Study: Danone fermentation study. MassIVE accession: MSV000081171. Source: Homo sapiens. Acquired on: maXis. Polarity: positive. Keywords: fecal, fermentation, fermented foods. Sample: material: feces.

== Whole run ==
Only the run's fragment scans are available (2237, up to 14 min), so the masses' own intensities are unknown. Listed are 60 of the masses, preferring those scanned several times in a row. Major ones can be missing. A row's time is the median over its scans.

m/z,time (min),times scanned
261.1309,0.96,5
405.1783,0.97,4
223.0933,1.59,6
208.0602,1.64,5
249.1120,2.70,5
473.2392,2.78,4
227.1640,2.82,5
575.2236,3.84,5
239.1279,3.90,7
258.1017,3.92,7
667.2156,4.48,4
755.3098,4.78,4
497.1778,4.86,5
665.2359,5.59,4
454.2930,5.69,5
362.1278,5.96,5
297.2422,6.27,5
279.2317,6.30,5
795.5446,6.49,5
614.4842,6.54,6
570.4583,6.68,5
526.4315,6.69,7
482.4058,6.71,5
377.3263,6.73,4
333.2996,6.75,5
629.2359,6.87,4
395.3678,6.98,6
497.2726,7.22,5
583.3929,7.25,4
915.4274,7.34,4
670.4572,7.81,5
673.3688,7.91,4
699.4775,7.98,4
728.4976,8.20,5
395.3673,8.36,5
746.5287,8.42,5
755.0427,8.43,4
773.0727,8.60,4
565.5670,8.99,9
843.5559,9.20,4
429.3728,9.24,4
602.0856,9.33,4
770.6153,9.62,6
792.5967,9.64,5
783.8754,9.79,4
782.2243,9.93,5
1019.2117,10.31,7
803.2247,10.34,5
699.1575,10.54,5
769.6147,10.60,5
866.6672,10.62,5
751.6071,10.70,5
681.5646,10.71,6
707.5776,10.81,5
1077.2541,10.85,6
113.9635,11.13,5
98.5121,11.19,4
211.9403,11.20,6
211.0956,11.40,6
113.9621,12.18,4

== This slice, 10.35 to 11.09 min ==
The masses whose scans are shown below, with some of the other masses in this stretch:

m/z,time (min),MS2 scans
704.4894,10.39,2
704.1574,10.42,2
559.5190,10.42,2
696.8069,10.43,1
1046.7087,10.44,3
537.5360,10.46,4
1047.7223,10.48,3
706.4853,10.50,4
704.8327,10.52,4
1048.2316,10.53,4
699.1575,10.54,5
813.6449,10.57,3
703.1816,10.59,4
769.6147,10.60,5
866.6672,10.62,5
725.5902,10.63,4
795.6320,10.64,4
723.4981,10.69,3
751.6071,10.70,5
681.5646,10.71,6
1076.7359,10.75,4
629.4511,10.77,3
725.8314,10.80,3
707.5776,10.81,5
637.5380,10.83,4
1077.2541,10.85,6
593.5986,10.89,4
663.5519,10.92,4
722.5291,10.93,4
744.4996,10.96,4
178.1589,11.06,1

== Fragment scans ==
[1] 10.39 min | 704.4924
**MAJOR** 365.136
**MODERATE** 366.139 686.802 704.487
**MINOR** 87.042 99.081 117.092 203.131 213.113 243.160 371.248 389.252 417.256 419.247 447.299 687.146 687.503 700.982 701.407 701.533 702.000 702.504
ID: Small ions: 117.092 C6H13O2+, 99.081 C6H11O+.

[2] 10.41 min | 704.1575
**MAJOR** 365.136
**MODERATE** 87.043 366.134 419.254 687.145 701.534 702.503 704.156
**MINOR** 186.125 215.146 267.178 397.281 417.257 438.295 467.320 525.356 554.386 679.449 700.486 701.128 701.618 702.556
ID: Small ions: 87.043 C4H7O2+.

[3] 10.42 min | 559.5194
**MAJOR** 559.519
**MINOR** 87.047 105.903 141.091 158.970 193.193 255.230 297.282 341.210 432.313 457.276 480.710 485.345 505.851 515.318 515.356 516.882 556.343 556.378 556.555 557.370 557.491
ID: Tentative composition C34H68N2NaO2+. Another ion of the same compound would help confirm this.

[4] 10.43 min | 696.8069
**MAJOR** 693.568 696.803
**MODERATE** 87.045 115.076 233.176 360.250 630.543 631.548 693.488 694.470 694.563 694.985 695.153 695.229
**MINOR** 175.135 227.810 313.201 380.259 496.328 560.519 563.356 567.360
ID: Small ions: 115.076 C6H11O2+, 87.045 C4H7O2+.

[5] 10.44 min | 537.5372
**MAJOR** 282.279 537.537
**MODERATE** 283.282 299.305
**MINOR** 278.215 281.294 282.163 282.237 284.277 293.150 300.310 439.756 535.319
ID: [M+H]+ of C34H68N2O2; a weak lead is N-[2-(hexadecanoylamino)ethyl]hexadecanamide, CCCCCCCCCCCCCCCC(=O)NCCNC(=O)CCCCCCCCCCCCCCC or something close to it. This scan alone may not settle the call. Confidence 0.70.
Peak assignments:
  281.294 C18H37N2+
  282.279 C18H36NO+
  299.305 C18H39N2O+
  537.537 C34H69N2O2+ (precursor)

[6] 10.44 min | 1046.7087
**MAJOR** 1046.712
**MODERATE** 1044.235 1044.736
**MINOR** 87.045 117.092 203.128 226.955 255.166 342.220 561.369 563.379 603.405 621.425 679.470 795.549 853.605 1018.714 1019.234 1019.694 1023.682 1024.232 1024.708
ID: Losses from the precursor: HCN to 1019.694, CO to 1018.714.

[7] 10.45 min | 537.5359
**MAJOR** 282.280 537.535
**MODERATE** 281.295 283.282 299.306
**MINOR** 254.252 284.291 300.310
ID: [M+H]+ of C34H68N2O2; a weak lead is N-[2-(hexadecanoylamino)ethyl]hexadecanamide, CCCCCCCCCCCCCCCC(=O)NCCNC(=O)CCCCCCCCCCCCCCC or something close to it. This scan alone may not settle the call. Confidence 0.70.
Peak assignments:
  281.295 C18H37N2+
  282.280 C18H36NO+
  299.306 C18H39N2O+
  537.535 C34H69N2O2+ (precursor)

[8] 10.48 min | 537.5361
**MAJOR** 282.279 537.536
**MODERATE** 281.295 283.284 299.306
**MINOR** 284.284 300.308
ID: [M+H]+ of C34H68N2O2; a weak lead is N-[2-(hexadecanoylamino)ethyl]hexadecanamide, CCCCCCCCCCCCCCCC(=O)NCCNC(=O)CCCCCCCCCCCCCCC or something close to it. Confidence 0.68. Likely class: Fatty Acyls.
Peak assignments:
  281.295 C18H37N2+
  282.279 C18H36NO+
  299.306 C18H39N2O+
  537.536 C34H69N2O2+ (precursor)

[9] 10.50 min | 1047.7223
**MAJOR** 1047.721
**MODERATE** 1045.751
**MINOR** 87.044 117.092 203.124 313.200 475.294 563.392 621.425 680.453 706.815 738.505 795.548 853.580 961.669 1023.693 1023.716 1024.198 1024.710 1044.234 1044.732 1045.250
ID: Small ions: 117.092 C6H13O2+, 87.044 C4H7O2+.

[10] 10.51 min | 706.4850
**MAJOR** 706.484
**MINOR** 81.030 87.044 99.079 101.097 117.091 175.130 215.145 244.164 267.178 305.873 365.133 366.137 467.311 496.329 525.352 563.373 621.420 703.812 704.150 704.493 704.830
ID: Small ions: 87.044 C4H7O2+.

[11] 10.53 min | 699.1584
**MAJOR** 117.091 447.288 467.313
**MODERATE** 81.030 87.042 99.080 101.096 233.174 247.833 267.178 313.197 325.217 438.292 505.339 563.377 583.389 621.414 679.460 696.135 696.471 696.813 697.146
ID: Small ions: 101.096 C6H13O+, 99.080 C6H11O+.

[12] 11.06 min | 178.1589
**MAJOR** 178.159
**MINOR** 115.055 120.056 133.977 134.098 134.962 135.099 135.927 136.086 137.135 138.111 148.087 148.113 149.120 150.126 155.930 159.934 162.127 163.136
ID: Likely formula C12H19N ([M+H]+, ion C12H20N+). Confidence 0.97.
Peak assignments:
  148.113 C10H14N+ (loss of C2H6)
  149.120 C10H15N+•
  162.127 C11H16N+ (loss of CH4)
  178.159 C12H20N+ (precursor)

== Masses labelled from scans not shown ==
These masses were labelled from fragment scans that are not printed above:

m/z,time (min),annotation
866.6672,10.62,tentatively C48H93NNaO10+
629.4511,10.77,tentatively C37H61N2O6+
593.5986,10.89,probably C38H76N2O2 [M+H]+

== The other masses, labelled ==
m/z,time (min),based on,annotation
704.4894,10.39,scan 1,unassigned
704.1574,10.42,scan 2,unassigned
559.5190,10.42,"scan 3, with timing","probably [M+Na]+ of the molecule that gives 537.5360 (tentatively N-[2-(hexadecanoylamino)ethyl]hexadecanamide or an isomer), usually a lab contaminant"
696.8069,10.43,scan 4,unassigned
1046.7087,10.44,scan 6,unassigned
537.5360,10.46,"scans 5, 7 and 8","tentatively N-[2-(hexadecanoylamino)ethyl]hexadecanamide or an isomer, C34H68N2O2 [M+H]+, usually a lab contaminant"
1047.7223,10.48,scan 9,unassigned
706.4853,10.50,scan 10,unassigned
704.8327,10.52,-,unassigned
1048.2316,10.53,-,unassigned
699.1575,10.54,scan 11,unassigned
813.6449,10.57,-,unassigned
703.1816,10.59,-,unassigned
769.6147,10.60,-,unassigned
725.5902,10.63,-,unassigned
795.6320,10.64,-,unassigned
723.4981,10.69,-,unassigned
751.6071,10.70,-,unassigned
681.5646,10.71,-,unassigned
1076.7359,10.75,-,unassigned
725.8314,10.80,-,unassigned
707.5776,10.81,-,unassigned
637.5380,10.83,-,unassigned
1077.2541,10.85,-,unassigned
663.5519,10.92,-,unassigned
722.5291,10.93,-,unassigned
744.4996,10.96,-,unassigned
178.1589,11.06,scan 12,probably C12H19N [M+H]+

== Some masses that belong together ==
- At 10.46 min, 2 masses probably come from one molecule, tentatively N-[2-(hexadecanoylamino)ethyl]hexadecanamide or an isomer (C34H68N2O2), usually a lab contaminant: 537.5360 [M+H]+ and 559.5190 [M+Na]+.